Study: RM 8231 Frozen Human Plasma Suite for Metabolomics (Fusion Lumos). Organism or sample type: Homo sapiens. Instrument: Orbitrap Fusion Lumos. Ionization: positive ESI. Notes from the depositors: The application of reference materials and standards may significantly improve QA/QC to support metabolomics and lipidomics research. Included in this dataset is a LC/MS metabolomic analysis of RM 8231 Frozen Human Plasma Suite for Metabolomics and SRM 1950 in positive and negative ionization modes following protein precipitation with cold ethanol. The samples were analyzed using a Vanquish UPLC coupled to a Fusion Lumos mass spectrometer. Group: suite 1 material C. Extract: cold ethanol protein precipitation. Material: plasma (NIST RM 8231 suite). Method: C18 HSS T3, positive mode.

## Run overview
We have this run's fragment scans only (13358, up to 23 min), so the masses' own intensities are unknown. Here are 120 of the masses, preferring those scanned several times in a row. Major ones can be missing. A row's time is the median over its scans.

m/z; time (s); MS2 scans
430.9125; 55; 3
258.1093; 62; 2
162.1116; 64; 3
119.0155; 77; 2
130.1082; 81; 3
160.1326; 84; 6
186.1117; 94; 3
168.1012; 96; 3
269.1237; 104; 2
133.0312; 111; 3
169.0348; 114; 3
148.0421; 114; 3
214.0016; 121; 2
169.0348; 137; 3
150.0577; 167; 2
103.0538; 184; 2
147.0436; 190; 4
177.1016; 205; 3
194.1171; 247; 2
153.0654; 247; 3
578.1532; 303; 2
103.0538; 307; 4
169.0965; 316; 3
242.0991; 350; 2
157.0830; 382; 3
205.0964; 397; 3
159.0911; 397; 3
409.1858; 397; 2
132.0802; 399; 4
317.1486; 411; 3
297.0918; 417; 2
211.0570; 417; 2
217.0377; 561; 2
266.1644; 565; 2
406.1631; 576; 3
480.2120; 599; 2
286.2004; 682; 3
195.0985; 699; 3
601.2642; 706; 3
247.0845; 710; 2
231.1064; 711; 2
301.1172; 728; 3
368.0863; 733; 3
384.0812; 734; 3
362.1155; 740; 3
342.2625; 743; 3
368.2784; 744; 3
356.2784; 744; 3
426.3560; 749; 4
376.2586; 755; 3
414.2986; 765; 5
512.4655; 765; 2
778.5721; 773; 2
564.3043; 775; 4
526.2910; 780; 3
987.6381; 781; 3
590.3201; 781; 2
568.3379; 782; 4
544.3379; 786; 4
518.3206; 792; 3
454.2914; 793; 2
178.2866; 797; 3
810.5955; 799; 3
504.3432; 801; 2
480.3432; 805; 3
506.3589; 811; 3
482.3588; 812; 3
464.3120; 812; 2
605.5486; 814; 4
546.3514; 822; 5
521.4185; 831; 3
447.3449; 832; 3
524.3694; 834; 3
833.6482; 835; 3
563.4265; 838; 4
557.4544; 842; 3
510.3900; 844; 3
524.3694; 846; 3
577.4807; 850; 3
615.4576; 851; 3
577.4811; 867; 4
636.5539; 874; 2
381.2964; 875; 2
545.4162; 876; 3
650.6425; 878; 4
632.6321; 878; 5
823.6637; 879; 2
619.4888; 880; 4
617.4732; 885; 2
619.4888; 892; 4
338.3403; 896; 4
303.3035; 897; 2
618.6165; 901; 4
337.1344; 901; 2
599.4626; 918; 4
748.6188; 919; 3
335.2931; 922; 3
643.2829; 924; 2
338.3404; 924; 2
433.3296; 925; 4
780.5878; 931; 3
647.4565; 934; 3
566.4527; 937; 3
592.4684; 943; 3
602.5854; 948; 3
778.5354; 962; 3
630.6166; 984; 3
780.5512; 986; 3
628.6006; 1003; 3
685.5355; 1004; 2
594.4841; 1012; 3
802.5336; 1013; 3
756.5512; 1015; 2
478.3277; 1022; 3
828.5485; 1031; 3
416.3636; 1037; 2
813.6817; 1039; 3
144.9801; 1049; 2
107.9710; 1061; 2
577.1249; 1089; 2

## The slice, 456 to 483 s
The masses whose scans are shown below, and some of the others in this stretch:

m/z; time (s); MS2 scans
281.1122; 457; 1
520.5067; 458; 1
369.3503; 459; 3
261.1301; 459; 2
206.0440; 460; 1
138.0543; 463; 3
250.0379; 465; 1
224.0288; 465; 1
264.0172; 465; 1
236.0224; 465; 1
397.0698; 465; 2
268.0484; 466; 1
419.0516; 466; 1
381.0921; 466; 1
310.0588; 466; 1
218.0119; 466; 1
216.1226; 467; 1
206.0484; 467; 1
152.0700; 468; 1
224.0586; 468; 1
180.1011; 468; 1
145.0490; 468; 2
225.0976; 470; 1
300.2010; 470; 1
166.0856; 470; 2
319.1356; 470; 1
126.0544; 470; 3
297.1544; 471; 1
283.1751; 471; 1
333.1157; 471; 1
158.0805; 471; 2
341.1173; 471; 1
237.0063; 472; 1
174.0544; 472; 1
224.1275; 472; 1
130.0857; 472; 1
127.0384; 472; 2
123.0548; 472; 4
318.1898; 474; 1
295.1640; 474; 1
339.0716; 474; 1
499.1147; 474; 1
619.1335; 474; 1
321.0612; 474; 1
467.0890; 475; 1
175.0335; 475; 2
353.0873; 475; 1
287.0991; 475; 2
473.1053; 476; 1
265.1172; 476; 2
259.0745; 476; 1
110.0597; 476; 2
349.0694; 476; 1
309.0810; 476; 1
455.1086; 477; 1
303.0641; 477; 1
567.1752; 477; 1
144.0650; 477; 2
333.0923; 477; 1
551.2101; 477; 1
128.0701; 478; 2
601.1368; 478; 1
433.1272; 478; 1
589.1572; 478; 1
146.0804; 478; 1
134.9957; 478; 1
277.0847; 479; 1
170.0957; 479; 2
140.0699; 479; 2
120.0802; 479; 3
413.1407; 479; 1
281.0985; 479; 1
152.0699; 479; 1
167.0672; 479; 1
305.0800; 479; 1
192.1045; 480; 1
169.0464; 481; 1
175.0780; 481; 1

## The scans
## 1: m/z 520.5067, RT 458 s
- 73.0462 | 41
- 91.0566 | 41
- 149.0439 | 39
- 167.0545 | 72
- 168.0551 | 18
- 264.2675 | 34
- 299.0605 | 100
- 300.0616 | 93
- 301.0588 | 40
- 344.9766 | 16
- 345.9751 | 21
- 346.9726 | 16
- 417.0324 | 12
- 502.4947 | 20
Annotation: The fragments point to ceramide: Cer 18:1;O2/16:0, C34H67NO3, [M+H-H2O]+.
Peaks:
  502.4947: C34H64NO+ loss of H2O
  264.2675: C18H34N+

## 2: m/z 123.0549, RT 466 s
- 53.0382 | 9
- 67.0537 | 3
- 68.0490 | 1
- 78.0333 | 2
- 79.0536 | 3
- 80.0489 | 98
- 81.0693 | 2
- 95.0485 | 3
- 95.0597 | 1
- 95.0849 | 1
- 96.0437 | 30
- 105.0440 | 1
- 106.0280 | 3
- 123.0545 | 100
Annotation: Putatively Nicotinamide (C6H6N2O, [M+H]+): O=C(N)c1cccnc1.
Peaks:
  123.0545: C6H7N2O+ precursor
  106.0280: C6H4NO+ loss of NH3
  105.0440: C6H5N2+ loss of H2O
  96.0437: C5H6NO+ loss of HCN
  80.0489: C5H6N+ loss of HNCO
  78.0333: C5H4N+ loss of CH3NO
  68.0490: C4H6N+ loss of C2HNO
  53.0382: C4H5+ loss of C2H2N2O

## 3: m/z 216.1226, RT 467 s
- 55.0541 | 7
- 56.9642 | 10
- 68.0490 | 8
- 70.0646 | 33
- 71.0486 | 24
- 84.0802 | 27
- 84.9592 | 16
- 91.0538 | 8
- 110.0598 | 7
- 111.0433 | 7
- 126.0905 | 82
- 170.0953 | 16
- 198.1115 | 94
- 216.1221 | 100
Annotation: Ion C10H18NO4+, likely [M+H]+ of C10H17NO4; structure open. Confidence 0.74.
Peaks:
  216.1221: C10H18NO4+ precursor
  198.1115: C10H16NO3+ loss of H2O
  126.0905: C7H12NO+ loss of C3H6O3
  111.0433: C6H7O2+ loss of C4H11NO2
  110.0598: C6H8NO+ loss of C4H10O3
  91.0538: C7H7+
  84.0802: C5H10N+ loss of C5H8O4
  71.0486: C4H7O+ loss of C6H11NO3
  70.0646: C4H8N+ loss of C6H10O4
  68.0490: C4H6N+ loss of C6H12O4
  55.0541: C4H7+ loss of C6H11NO4

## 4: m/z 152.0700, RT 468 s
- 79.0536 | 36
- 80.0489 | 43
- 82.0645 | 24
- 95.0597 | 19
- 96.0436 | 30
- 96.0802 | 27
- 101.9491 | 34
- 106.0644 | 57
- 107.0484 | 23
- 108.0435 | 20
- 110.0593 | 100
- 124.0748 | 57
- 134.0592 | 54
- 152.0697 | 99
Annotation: The ion is C8H10NO2+. Confidence 0.99.
Peaks:
  152.0697: C8H10NO2+ precursor
  134.0592: C8H8NO+ loss of H2O
  124.0748: C7H10NO+ loss of CO
  110.0593: C6H8NO+ loss of C2H2O
  108.0435: C6H6NO+ loss of C2H4O
  107.0484: C7H7O+ loss of CH3NO
  106.0644: C7H8N+ loss of CH2O2
  96.0802: C6H10N+ loss of C2O2
  96.0436: C5H6NO+ loss of C3H4O
  82.0645: C5H8N+ loss of C3H2O2
  80.0489: C5H6N+ loss of C3H4O2
  79.0536: C6H7+ loss of C2H3NO2
Ranked candidates for C8H11NO3 [M+H-H2O]+:
  0.06 1-(2-hydroxyethyl)-5-(hydroxymethyl)pyrrole-2-carbaldehyde, O=Cc1ccc(CO)n1CCO
  0.04 pyridoxine, Cc1ncc(CO)c(CO)c1O
  0.90 something else

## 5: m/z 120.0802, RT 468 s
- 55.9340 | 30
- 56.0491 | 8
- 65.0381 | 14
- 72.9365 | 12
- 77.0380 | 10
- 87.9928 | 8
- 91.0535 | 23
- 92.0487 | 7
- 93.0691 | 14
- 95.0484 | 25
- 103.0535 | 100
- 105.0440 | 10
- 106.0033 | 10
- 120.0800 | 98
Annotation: The ion is C8H10N+. Confidence 0.99.
Peaks:
  120.0800: C8H10N+ precursor
  103.0535: C8H7+ loss of NH3
  93.0691: C7H9+ loss of HCN
  92.0487: C6H6N+ loss of C2H4
  91.0535: C7H7+ loss of CH3N
  77.0380: C6H5+ loss of C2H5N
  65.0381: C5H5+ loss of C3H5N
  56.0491: C3H6N+ loss of C5H4

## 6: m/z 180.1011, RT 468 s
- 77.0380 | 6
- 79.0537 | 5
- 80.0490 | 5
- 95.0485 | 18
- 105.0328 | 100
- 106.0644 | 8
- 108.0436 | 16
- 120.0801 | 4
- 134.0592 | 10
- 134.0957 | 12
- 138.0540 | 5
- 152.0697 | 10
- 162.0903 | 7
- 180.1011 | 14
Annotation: Ion C10H14NO2+, likely [M+H]+ of C10H13NO2; structure open. Confidence 0.89. Likely class: Benzene and substituted derivatives.
Peaks:
  180.1011: C10H14NO2+ precursor
  162.0903: C10H12NO+ loss of H2O
  152.0697: C8H10NO2+ loss of C2H4
  138.0540: C7H8NO2+ loss of C3H6
  134.0957: C9H12N+ loss of CH2O2
  134.0592: C8H8NO+ loss of C2H6O
  120.0801: C8H10N+ loss of C2H4O2
  108.0436: C6H6NO+ loss of C4H8O
  106.0644: C7H8N+ loss of C3H6O2
  105.0328: C7H5O+ loss of C3H9NO
  95.0485: C6H7O+ loss of C4H7NO
  80.0490: C5H6N+ loss of C5H8O2
  79.0537: C6H7+ loss of C4H7NO2
  77.0380: C6H5+ loss of C4H9NO2

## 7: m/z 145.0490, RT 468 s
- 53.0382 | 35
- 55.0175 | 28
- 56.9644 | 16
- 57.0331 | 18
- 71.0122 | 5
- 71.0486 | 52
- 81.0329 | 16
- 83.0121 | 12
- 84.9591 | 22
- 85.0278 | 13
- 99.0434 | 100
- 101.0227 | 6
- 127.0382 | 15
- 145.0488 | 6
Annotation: The ion is C6H9O4+. Confidence 1.00.
Peaks:
  145.0488: C6H9O4+ precursor
  127.0382: C6H7O3+ loss of H2O
  101.0227: C4H5O3+ loss of C2H4O
  99.0434: C5H7O2+ loss of CH2O2
  85.0278: C4H5O2+ loss of C2H4O2
  83.0121: C4H3O2+ loss of C2H6O2
  81.0329: C5H5O+ loss of CH2O2 + H2O
  71.0486: C4H7O+ loss of C2H2O3
  71.0122: C3H3O2+ loss of C3H6O2
  57.0331: C3H5O+ loss of C3H4O3
  55.0175: C3H3O+ loss of C3H6O3
  53.0382: C4H5+ loss of C2H4O4

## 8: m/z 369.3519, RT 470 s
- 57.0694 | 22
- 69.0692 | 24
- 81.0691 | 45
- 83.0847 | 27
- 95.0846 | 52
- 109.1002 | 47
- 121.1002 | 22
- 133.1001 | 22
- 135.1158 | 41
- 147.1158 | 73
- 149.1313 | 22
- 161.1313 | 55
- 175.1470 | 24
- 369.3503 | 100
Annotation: The ion is C27H45+. Confidence 1.00. Likely class: Steroids and steroid derivatives.
Peaks:
  369.3503: C27H45+ precursor
  175.1470: C13H19+ loss of C14H26
  161.1313: C12H17+
  149.1313: C11H17+
  147.1158: C11H15+
  135.1158: C10H15+
  133.1001: C10H13+
  121.1002: C9H13+
  109.1002: C8H13+
  95.0846: C7H11+
  83.0847: C6H11+
  81.0691: C6H9+
  69.0692: C5H9+
  57.0694: C4H9+

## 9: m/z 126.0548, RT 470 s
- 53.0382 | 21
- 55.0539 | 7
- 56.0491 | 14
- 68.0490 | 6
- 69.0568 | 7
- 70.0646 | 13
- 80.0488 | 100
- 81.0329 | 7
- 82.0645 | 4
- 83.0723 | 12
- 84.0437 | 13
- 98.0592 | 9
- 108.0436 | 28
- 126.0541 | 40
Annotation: The ion is C6H8NO2+. Possibly formed in the source. Confidence 1.00.
Peaks:
  126.0541: C6H8NO2+ precursor
  108.0436: C6H6NO+ loss of H2O
  98.0592: C5H8NO+ loss of CO
  84.0437: C4H6NO+ loss of C2H2O
  82.0645: C5H8N+ loss of CO2
  81.0329: C5H5O+ loss of CH3NO
  80.0488: C5H6N+ loss of CH2O2
  70.0646: C4H8N+ loss of C2O2
  68.0490: C4H6N+ loss of C2H2O2
  56.0491: C3H6N+ loss of C3H2O2
  55.0539: C4H7+ loss of C2HNO2
  53.0382: C4H5+ loss of C2H3NO2

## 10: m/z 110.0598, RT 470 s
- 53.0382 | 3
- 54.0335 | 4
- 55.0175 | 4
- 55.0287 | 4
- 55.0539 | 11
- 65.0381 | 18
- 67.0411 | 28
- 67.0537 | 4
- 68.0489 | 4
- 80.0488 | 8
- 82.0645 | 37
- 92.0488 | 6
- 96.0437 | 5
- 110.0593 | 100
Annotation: The ion is C6H8NO+. Confidence 1.00.
Peaks:
  110.0593: C6H8NO+ precursor
  96.0437: C5H6NO+ loss of CH2
  92.0488: C6H6N+ loss of H2O
  82.0645: C5H8N+ loss of CO
  80.0488: C5H6N+ loss of CH2O
  68.0489: C4H6N+ loss of C2H2O
  67.0537: C5H7+ loss of HNCO
  65.0381: C5H5+ loss of CH3NO
  55.0539: C4H7+ loss of C2HNO
  55.0175: C3H3O+ loss of C3H5N
  54.0335: C3H4N+ loss of C3H4O
  53.0382: C4H5+ loss of C2H3NO

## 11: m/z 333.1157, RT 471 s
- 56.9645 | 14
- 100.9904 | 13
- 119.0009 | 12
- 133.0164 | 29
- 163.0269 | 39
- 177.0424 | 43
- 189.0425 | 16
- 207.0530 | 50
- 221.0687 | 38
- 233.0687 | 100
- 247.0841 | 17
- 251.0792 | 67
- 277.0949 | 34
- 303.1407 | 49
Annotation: Reads as calcium adduct ion (CaC12H25N2O4S+). Confidence 0.68.

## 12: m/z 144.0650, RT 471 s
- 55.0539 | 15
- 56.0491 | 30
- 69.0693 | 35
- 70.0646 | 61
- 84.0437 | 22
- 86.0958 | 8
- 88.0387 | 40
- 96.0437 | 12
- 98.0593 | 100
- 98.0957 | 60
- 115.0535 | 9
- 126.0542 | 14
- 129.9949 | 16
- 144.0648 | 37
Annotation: The ion is C6H10NO3+. Possibly formed in the source. Confidence 0.95.
Peaks:
  144.0648: C6H10NO3+ precursor
  126.0542: C6H8NO2+ loss of H2O
  98.0593: C5H8NO+ loss of CH2O2
  96.0437: C5H6NO+ loss of CH4O2
  88.0387: C3H6NO2+ loss of C3H4O
  84.0437: C4H6NO+ loss of C2H4O2
  70.0646: C4H8N+ loss of C2H2O3
  69.0693: C5H9+ loss of CHNO3
  56.0491: C3H6N+ loss of C3H4O3
  55.0539: C4H7+ loss of C2H3NO3

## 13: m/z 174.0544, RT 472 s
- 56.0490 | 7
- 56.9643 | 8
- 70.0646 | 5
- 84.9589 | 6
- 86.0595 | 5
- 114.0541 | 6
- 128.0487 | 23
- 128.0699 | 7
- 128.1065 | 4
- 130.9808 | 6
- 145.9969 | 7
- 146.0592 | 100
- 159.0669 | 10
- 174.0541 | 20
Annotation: Ion C10H8NO2+, likely [M+H]+ of C10H7NO2; structure open. Confidence 0.98.
Peaks:
  174.0541: C10H8NO2+ precursor
  146.0592: C9H8NO+ loss of CO
  128.0487: C9H6N+ loss of CH2O2

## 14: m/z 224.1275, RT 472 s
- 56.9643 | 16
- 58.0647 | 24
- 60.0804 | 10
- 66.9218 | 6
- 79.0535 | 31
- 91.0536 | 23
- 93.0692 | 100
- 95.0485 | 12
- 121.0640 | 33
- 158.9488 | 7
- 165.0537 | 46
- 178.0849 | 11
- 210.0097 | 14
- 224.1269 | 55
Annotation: The ion is C12H18NO3+. Confidence 1.00.
Peaks:
  224.1269: C12H18NO3+ precursor
  178.0849: C10H12NO2+ loss of C2H6O
  165.0537: C9H9O3+ loss of C3H9N
  121.0640: C8H9O+ loss of C4H9NO2
  95.0485: C6H7O+ loss of C6H11NO2
  93.0692: C7H9+ loss of C5H9NO3
  91.0536: C7H7+ loss of C5H11NO3
  79.0535: C6H7+ loss of C6H11NO3
  60.0804: C3H10N+ loss of C9H8O3
  58.0647: C3H8N+ loss of C9H10O3
Ranked candidates for C12H18NO3 [M]+:
  0.10 tyrosine betaine, C[N+](C)(C)C(Cc1ccc(O)cc1)C(=O)O
  0.05 C[N+](C)(C)CC(OC(=O)O)c1ccccc1 (in silico)
  0.85 something else

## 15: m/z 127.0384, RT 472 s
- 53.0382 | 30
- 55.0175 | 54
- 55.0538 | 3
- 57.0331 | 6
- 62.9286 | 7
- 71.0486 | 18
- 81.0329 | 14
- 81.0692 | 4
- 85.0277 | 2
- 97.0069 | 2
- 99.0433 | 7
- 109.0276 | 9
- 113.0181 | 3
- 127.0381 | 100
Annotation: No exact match. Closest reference: 4-Hydroxy-2,5-Dimethylfuran-3(2h)-One, CC1=C(O)C(=O)C(C)O1 ([M+H]+ 129.0546), shifted by -2.0157 (-H2). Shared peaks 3, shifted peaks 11. That gives C6H6O3 ([M+H]+). The link is tentative.
Peaks:
  127.0381: C6H7O3+ precursor
  109.0276: C6H5O2+ loss of H2O
  99.0433: C5H7O2+ loss of CO
  85.0277: C4H5O2+ loss of C2H2O
  81.0329: C5H5O+ loss of CH2O2
  71.0486: C4H7O+ loss of C2O2
  57.0331: C3H5O+ loss of C3H2O2
  55.0538: C4H7+ loss of C2O3
  55.0175: C3H3O+ loss of C3H4O2
  53.0382: C4H5+ loss of C2H2O3

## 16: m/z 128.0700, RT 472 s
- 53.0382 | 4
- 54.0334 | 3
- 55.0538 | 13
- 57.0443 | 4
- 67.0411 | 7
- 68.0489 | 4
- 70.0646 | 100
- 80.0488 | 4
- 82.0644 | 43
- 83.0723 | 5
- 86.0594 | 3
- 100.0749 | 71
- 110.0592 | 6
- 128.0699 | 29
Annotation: The ion is C6H10NO2+. Confidence 0.99.
Peaks:
  128.0699: C6H10NO2+ precursor
  110.0592: C6H8NO+ loss of H2O
  100.0749: C5H10NO+ loss of CO
  82.0644: C5H8N+ loss of CH2O2
  80.0488: C5H6N+ loss of CH4O2
  70.0646: C4H8N+ loss of C2H2O2
  55.0538: C4H7+ loss of C2H3NO2

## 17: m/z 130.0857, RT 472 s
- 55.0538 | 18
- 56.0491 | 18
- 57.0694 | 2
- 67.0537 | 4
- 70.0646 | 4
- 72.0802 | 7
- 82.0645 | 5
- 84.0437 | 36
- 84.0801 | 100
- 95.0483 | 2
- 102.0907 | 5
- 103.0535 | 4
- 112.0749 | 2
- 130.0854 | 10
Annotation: The ion is C6H12NO2+. Confidence 1.00.
Peaks:
  130.0854: C6H12NO2+ precursor
  102.0907: C5H12NO+ loss of CO
  84.0801: C5H10N+ loss of CH2O2
  84.0437: C4H6NO+ loss of C2H6O
  82.0645: C5H8N+ loss of CH4O2
  72.0802: C4H10N+ loss of C2H2O2
  70.0646: C4H8N+ loss of C2H4O2
  56.0491: C3H6N+ loss of C3H6O2
  55.0538: C4H7+ loss of C2H5NO2

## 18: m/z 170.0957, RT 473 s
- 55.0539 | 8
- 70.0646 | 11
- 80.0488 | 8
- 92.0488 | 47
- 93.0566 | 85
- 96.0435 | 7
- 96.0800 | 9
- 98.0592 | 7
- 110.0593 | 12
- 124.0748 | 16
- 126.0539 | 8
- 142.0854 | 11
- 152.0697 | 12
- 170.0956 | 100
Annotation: The ion is C12H12N+. Confidence 1.00. Likely class: Benzene and substituted derivatives.
Peaks:
  170.0956: C12H12N+ precursor
  93.0566: C6H7N+•
  92.0488: C6H6N+ loss of C6H6
  80.0488: C5H6N+ loss of C7H6
  70.0646: C4H8N+ loss of C8H4
  55.0539: C4H7+ loss of C8H5N

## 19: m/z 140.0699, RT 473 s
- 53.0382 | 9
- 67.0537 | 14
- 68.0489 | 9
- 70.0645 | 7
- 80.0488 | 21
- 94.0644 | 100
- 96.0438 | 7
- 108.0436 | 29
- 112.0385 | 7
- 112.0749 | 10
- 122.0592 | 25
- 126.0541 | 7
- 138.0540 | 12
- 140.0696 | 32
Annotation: The ion is C7H10NO2+. Confidence 1.00.
Peaks:
  140.0696: C7H10NO2+ precursor
  126.0541: C6H8NO2+ loss of CH2
  122.0592: C7H8NO+ loss of H2O
  112.0749: C6H10NO+ loss of CO
  112.0385: C5H6NO2+ loss of C2H4
  108.0436: C6H6NO+ loss of CH4O
  96.0438: C5H6NO+ loss of C2H4O
  94.0644: C6H8N+ loss of CH2O2
  80.0488: C5H6N+ loss of C2H4O2
  70.0645: C4H8N+ loss of C3H2O2
  68.0489: C4H6N+ loss of C3H4O2
  67.0537: C5H7+ loss of C2H3NO2
  53.0382: C4H5+ loss of C3H5NO2

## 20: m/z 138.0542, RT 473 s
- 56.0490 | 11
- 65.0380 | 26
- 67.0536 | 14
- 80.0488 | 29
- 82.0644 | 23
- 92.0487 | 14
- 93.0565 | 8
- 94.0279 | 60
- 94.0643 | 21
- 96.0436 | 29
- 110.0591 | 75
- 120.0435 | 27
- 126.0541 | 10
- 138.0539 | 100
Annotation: The ion is C7H8NO2+. Confidence 0.99.
Peaks:
  138.0539: C7H8NO2+ precursor
  120.0435: C7H6NO+ loss of H2O
  110.0591: C6H8NO+ loss of CO
  96.0436: C5H6NO+ loss of C2H2O
  94.0643: C6H8N+ loss of CO2
  94.0279: C5H4NO+ loss of C2H4O
  93.0565: C6H7N+•
  92.0487: C6H6N+ loss of CH2O2
  82.0644: C5H8N+ loss of C2O2
  80.0488: C5H6N+ loss of C2H2O2
  67.0536: C5H7+ loss of C2HNO2
  65.0380: C5H5+ loss of C2H3NO2
  56.0490: C3H6N+ loss of C4H2O2

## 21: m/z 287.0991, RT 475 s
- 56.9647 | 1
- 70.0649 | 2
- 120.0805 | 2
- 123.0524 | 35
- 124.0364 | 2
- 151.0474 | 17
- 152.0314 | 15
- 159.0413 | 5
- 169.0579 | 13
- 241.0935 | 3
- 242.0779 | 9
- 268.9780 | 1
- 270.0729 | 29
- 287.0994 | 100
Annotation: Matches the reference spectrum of Phenylacetylglutamine. Formula C13H16N2O4, ion [M+Na]+, structure C(=O)(O)C(CCC(N)=O)NC(=O)Cc1ccccc1. Class: Organic acids and derivatives > Carboxylic acids and derivatives.
Peaks:
  287.0994: C13H16N2NaO4+ precursor
  169.0579: C5H10N2NaO3+ loss of C8H6O
  152.0314: C5H7NNaO3+ loss of C8H9NO
  151.0474: C5H8N2NaO2+ loss of C8H8O2
  123.0524: C4H8N2NaO+ loss of C9H8O3

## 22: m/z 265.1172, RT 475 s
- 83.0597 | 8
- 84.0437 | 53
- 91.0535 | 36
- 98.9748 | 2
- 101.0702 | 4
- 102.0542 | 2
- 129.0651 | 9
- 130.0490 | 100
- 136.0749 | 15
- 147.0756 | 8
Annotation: Elutes with scan 21, and the two masses fit one molecule, C13H16N2O4, as [M+Na]+ there and [M+H]+ here. [M+H]+ of Phenylacetylglutamine (C13H16N2O4); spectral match. C(N)(=O)CCC(NC(=O)Cc1ccccc1)C(=O)O. Class: Carboxylic acids and derivatives.
Peaks:
  147.0756: C5H11N2O3+ (*NC(CCC(N)=O)C(=O)O)
  136.0749: C8H10NO+ (*NC(=O)Cc1ccccc1)
  130.0490: C5H8NO3+ (*C(CCC(N)=O)C(=O)O)
  129.0651: C5H9N2O2+ loss of C8H8O2
  102.0542: C4H8NO2+ loss of C9H9NO2
  101.0702: C4H9N2O+ loss of C9H8O3
  91.0535: C7H7+ benzyl/tropylium
  84.0437: C4H6NO+ loss of C9H11NO3
  83.0597: C4H7N2+ loss of C9H10O4

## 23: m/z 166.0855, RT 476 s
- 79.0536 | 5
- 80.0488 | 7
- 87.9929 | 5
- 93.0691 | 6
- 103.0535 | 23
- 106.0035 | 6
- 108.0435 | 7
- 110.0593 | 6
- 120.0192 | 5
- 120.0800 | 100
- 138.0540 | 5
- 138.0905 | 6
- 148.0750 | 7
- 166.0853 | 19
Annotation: The ion is C9H12NO2+. Confidence 1.00.
Peaks:
  166.0853: C9H12NO2+ precursor
  148.0750: C9H10NO+ loss of H2O
  138.0905: C8H12NO+ loss of CO
  138.0540: C7H8NO2+ loss of C2H4
  120.0800: C8H10N+ loss of CH2O2
  110.0593: C6H8NO+ loss of C3H4O
  108.0435: C6H6NO+ loss of C3H6O
  103.0535: C8H7+ loss of CH5NO2
  93.0691: C7H9+ loss of C2H3NO2
  80.0488: C5H6N+ loss of C4H6O2
  79.0536: C6H7+ loss of C3H5NO2

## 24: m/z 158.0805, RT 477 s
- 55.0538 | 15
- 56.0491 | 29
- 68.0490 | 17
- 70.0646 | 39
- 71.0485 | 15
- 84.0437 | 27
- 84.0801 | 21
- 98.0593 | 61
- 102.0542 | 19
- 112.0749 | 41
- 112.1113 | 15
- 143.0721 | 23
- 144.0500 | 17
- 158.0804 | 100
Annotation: The ion is C7H12NO3+. Confidence 0.99.
Peaks:
  158.0804: C7H12NO3+ precursor
  112.0749: C6H10NO+ loss of CH2O2
  102.0542: C4H8NO2+ loss of C3H4O
  98.0593: C5H8NO+ loss of C2H4O2
  84.0801: C5H10N+ loss of C2H2O3
  84.0437: C4H6NO+ loss of C3H6O2
  71.0485: C4H7O+ loss of C3H5NO2
  70.0646: C4H8N+ loss of C3H4O3
  68.0490: C4H6N+ loss of C3H6O3
  56.0491: C3H6N+ loss of C4H6O3
  55.0538: C4H7+ loss of C3H5NO3

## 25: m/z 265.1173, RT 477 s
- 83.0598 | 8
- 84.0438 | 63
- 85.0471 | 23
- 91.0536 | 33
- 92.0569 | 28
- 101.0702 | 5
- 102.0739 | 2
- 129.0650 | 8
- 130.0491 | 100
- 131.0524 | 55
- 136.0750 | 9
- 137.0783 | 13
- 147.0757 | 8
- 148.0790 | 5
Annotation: Appears at about the same time as scan 21, and together they fit one molecule, C13H16N2O4, as [M+Na]+ there and [M+H]+ here. [M+H]+ of C13H16N2O4: Phenylacetylglutamine, NC(=O)CCC(NC(=O)Cc1ccccc1)C(=O)O. Confidence 0.91. Likely class: Carboxylic acids and derivatives.
Peaks:
  147.0757: C5H11N2O3+ (*NC(CCC(N)=O)C(=O)O)
  136.0750: C8H10NO+ (*NC(=O)Cc1ccccc1)
  130.0491: C5H8NO3+ (*C(CCC(N)=O)C(=O)O)
  129.0650: C5H9N2O2+ loss of C8H8O2
  101.0702: C4H9N2O+ loss of C9H8O3
  91.0536: C7H7+ benzyl/tropylium
  84.0438: C4H6NO+ loss of C9H11NO3
  83.0598: C4H7N2+ loss of C9H10O4
Ranked candidates for C13H16N2O4 [M+H]+:
  0.91 Phenylacetylglutamine, NC(=O)CCC(NC(=O)Cc1ccccc1)C(=O)O
  0.09 something else

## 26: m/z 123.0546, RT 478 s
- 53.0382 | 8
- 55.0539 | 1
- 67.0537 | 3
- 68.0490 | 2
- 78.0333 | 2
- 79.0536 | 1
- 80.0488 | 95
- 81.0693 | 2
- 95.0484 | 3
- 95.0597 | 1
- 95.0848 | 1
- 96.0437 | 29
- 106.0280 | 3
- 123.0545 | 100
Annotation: [M+H]+ of Nicotinamide (C6H6N2O); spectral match. NC(=O)c1cccnc1. Belongs to Organoheterocyclic compounds / Pyridines and derivatives.
Peaks:
  123.0545: C6H7N2O+ precursor
  106.0280: C6H4NO+ loss of NH3
  96.0437: C5H6NO+ loss of HCN
  80.0488: C5H6N+ loss of HNCO
  78.0333: C5H4N+ loss of CH3NO
  68.0490: C4H6N+ loss of C2HNO
  53.0382: C4H5+ loss of C2H2N2O

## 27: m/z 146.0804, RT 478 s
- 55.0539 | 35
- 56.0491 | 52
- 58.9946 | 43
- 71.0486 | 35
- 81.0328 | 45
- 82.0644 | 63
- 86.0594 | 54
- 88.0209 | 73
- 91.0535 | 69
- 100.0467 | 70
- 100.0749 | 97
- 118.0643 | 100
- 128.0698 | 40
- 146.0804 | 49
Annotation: Ion formula probably C6H12NO3+. Confidence 0.51.
Peaks:
  146.0804: C6H12NO3+ precursor
  128.0698: C6H10NO2+ loss of H2O
  100.0749: C5H10NO+ loss of CH2O2
  86.0594: C4H8NO+ loss of C2H4O2
  82.0644: C5H8N+ loss of CH2O2 + H2O
  81.0328: C5H5O+
  71.0486: C4H7O+ loss of C2H5NO2
  56.0491: C3H6N+ loss of C3H6O3
  55.0539: C4H7+ loss of C2H5NO3

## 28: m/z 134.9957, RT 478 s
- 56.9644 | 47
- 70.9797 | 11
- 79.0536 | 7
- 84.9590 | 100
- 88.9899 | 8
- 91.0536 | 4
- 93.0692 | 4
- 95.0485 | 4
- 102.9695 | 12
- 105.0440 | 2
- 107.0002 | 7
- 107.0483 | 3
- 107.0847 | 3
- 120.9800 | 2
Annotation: Reads as calcium adduct ion (CaC2H7O4+). Confidence 0.78.

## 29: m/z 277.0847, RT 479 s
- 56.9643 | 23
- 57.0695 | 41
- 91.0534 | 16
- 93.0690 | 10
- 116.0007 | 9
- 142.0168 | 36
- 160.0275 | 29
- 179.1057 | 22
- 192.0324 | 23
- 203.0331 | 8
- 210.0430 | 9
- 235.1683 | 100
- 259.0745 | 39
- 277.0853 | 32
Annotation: Reads as calcium adduct ion (CaC12H17N2O3+). Confidence 0.56.

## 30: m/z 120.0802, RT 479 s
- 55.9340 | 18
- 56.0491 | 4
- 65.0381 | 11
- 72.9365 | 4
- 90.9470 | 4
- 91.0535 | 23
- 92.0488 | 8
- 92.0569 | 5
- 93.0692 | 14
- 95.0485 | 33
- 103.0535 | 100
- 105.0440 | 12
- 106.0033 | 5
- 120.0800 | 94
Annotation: The ion is C8H10N+. Confidence 0.99.
Peaks:
  120.0800: C8H10N+ precursor
  103.0535: C8H7+ loss of NH3
  93.0692: C7H9+ loss of HCN
  92.0488: C6H6N+ loss of C2H4
  91.0535: C7H7+ loss of CH3N
  65.0381: C5H5+ loss of C3H5N
  56.0491: C3H6N+ loss of C5H4

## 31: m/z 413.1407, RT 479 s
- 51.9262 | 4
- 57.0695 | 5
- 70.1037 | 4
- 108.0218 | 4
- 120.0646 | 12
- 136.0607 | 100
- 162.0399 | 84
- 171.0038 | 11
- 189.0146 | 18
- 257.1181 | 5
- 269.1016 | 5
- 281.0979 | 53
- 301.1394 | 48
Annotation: [M+H]+ of C15H20N6O8, probably N6-Threonylcarbamoyladenosine, CC(O)C(NC(=O)Nc1ncnc2c1ncn2C1OC(CO)C(O)C1O)C(=O)O. Confidence 0.73.
Peaks:
  301.1394: C14H17N6O2+ loss of CH4O6
  281.0979: C10H13N6O4+ (*n1cnc2c(NC(=O)NC(C(=O)O)C(C)O)ncnc21)
  269.1016: C14H13N4O2+
  162.0399: C6H4N5O+
  136.0607: C5H6N5+ protonated adenine
  120.0646: C4H10NO3+ (*NC(C(=O)O)C(C)O)
  57.0695: C4H9+
Ranked candidates for C15H20N6O8 [M+H]+:
  0.73 N6-Threonylcarbamoyladenosine, CC(O)C(NC(=O)Nc1ncnc2c1ncn2C1OC(CO)C(O)C1O)C(=O)O
  0.27 something else

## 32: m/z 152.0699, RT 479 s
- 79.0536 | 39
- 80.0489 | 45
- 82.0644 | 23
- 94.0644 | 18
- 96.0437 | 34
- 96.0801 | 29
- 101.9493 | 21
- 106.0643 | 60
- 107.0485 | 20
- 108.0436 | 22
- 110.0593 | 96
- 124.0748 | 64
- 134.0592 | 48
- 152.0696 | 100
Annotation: The ion is C8H10NO2+. Confidence 0.99.
Peaks:
  152.0696: C8H10NO2+ precursor
  134.0592: C8H8NO+ loss of H2O
  124.0748: C7H10NO+ loss of CO
  110.0593: C6H8NO+ loss of C2H2O
  108.0436: C6H6NO+ loss of C2H4O
  107.0485: C7H7O+ loss of CH3NO
  106.0643: C7H8N+ loss of CH2O2
  96.0801: C6H10N+ loss of C2O2
  96.0437: C5H6NO+ loss of C3H4O
  94.0644: C6H8N+ loss of C2H2O2
  82.0644: C5H8N+ loss of C3H2O2
  80.0489: C5H6N+ loss of C3H4O2
  79.0536: C6H7+ loss of C2H3NO2

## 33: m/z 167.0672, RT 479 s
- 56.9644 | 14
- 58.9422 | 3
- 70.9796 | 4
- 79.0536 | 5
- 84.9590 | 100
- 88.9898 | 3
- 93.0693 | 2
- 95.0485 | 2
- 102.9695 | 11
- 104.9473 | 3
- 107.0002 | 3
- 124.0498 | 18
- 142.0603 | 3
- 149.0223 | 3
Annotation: Likely inorganic or metal-containing ion. This scan alone may not settle the call. Confidence 0.78.

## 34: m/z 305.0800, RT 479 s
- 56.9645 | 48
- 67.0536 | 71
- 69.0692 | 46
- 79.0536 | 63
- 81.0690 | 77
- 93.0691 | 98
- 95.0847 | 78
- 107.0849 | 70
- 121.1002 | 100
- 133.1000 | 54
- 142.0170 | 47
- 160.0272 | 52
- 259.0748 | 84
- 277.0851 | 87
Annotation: Mass differences fit CO to 277.0851, CH2O2 to 259.0748. By mass alone: 121.1002 C9H13+, 107.0849 C8H11+, 95.0847 C7H11+, 93.0691 C7H9+, 81.0690 C6H9+, 79.0536 C6H7+, 69.0692 C5H9+, 67.0536 C5H7+. Tentative formulas, best first: C13H19Cl2N2O2+ 0.41. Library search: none.

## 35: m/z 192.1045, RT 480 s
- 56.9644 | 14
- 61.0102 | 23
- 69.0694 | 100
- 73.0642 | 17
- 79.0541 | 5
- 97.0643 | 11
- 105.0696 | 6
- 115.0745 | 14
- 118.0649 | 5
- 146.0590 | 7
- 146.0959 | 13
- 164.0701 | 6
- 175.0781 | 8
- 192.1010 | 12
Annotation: Ion formula probably C8H18NO2S+. Confidence 0.77.
Peaks:
  175.0781: C8H15O2S+ loss of NH3
  115.0745: C6H11O2+ loss of C2H7NS
  105.0696: C8H9+
  97.0643: C6H9O+
  79.0541: C6H7+
  73.0642: C4H9O+ loss of C4H9NOS
  69.0694: C5H9+ loss of C3H9NO2S
  61.0102: C2H5S+ loss of C6H13NO2

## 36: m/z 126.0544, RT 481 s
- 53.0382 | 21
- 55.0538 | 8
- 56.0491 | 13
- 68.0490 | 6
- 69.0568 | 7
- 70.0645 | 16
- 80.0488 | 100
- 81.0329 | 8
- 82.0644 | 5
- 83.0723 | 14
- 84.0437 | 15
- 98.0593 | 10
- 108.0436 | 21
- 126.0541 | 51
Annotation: Ion C6H8NO2+, likely [M+H]+ of C6H7NO2; structure open. Confidence 0.76.
Peaks:
  126.0541: C6H8NO2+ precursor
  108.0436: C6H6NO+ loss of H2O
  98.0593: C5H8NO+ loss of CO
  84.0437: C4H6NO+ loss of C2H2O
  82.0644: C5H8N+ loss of CO2
  81.0329: C5H5O+ loss of CH3NO
  80.0488: C5H6N+ loss of CH2O2
  70.0645: C4H8N+ loss of C2O2
  68.0490: C4H6N+ loss of C2H2O2
  56.0491: C3H6N+ loss of C3H2O2
  55.0538: C4H7+ loss of C2HNO2
  53.0382: C4H5+ loss of C2H3NO2
Ranked candidates for C6H7NO2 [M+H]+:
  0.11 4-Aminocatechol, Nc1ccc(O)c(O)c1
  0.04 4-iminocyclohexa-1,5-diene-1,3-diol, N=C1C=CC(O)=CC1O
  0.03 3-aminobenzene-1,2-diol, Nc1cccc(O)c1O
  0.82 something else

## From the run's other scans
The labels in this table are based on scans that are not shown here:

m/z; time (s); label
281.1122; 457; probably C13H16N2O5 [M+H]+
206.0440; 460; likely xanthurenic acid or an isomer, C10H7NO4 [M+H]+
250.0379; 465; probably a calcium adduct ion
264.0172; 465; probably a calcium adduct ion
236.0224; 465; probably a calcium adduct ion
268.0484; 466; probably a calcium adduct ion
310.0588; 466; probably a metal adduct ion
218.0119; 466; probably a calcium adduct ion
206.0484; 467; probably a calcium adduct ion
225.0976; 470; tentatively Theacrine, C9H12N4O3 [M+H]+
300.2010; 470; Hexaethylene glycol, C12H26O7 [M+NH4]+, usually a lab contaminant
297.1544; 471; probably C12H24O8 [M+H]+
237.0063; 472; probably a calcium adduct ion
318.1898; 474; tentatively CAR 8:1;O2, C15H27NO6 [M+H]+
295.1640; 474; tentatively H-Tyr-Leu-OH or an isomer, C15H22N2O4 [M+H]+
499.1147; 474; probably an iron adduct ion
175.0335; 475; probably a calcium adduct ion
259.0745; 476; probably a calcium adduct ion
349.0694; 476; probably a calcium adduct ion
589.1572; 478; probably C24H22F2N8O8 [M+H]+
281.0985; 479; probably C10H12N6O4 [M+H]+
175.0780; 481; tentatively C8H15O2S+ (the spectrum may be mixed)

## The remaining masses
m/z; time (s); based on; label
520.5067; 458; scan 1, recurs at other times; Cer 18:1;O2/16:0, C34H67NO3 [M+H-H2O]+ (perhaps background, or a peak's tail)
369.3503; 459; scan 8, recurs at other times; C27H45+ (perhaps background, or a peak's tail)
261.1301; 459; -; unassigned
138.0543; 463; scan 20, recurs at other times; C7H8NO2+ (perhaps background, or a peak's tail)
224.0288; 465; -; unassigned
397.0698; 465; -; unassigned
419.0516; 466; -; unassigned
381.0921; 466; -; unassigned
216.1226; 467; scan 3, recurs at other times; probably C10H17NO4 [M+H]+ (perhaps background, or a peak's tail)
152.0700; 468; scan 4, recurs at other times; C8H10NO2+ (perhaps background, or a peak's tail)
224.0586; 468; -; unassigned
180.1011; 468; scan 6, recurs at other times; probably C10H13NO2 [M+H]+ (perhaps background, or a peak's tail)
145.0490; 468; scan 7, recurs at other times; C6H9O4+ (perhaps background, or a peak's tail)
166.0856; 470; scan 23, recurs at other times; C9H12NO2+ (perhaps background, or a peak's tail)
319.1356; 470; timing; probably [M+Na]+ of the molecule that gives 297.1544 (C12H24O8)
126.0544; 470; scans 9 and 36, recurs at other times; probably C6H7NO2 [M+H]+ (perhaps background, or a peak's tail)
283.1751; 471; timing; probably [M+H]+ of the molecule that gives 300.2010 (Hexaethylene glycol), usually a lab contaminant
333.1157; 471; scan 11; probably a calcium adduct ion
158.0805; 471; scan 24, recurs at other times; C7H12NO3+ (perhaps background, or a peak's tail)
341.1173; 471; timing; probably [M+2Na-H]+ of the molecule that gives 297.1544 (C12H24O8)
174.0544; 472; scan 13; probably C10H7NO2 [M+H]+
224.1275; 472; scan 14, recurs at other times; C12H18NO3+ (perhaps background, or a peak's tail)
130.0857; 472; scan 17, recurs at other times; C6H12NO2+ (perhaps background, or a peak's tail)
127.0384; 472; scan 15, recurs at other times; probably C6H6O3 [M+H]+ (perhaps background, or a peak's tail)
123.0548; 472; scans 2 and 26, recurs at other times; putatively Nicotinamide, C6H6N2O [M+H]+ (perhaps background, or a peak's tail)
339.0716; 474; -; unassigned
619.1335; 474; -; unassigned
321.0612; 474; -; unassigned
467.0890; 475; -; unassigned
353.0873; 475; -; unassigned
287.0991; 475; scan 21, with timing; probably [M+Na]+ of the molecule that gives 265.1172 (putatively Phenylacetylglutamine)
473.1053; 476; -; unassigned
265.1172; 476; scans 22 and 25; putatively Phenylacetylglutamine, C13H16N2O4 [M+H]+
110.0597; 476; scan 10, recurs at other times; C6H8NO+ (perhaps background, or a peak's tail)
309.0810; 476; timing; probably [M+2Na-H]+ of the molecule that gives 265.1172 (putatively Phenylacetylglutamine)
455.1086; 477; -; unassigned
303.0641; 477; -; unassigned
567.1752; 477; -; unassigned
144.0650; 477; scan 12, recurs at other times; C6H10NO3+ (perhaps background, or a peak's tail)
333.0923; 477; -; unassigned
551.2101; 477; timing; probably [2M+Na]+ of the molecule that gives 265.1172 (putatively Phenylacetylglutamine)
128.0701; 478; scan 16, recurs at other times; C6H10NO2+ (perhaps background, or a peak's tail)
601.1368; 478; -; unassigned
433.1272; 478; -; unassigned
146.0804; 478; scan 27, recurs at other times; tentatively C6H12NO3+ (perhaps background, or a peak's tail)
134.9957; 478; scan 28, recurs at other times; probably a calcium adduct ion (perhaps background, or a peak's tail)
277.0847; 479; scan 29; probably a calcium adduct ion
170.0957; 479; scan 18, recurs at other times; C12H12N+ (perhaps background, or a peak's tail)
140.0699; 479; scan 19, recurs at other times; C7H10NO2+ (perhaps background, or a peak's tail)
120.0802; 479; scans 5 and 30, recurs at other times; C8H10N+ (perhaps background, or a peak's tail)
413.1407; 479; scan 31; likely N6-Threonylcarbamoyladenosine, C15H20N6O8 [M+H]+
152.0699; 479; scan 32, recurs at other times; C8H10NO2+ (perhaps background, or a peak's tail)
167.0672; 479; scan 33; probably an inorganic or metal-containing ion
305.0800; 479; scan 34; unassigned
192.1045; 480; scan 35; tentatively C8H18NO2S+
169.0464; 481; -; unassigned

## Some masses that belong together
- At 470 s, 2 masses probably come from one molecule, Hexaethylene glycol (C12H26O7), usually a lab contaminant: 300.2010 [M+NH4]+ and 283.1751 [M+H]+.
- At 471 s, 3 masses probably come from one molecule, C12H24O8: 297.1544 [M+H]+, 319.1356 [M+Na]+ and 341.1173 [M+2Na-H]+.
- At 476 s, 4 masses probably come from one molecule, putatively Phenylacetylglutamine (C13H16N2O4): 265.1172 [M+H]+, 287.0991 [M+Na]+, 309.0810 [M+2Na-H]+ and 551.2101 [2M+Na]+.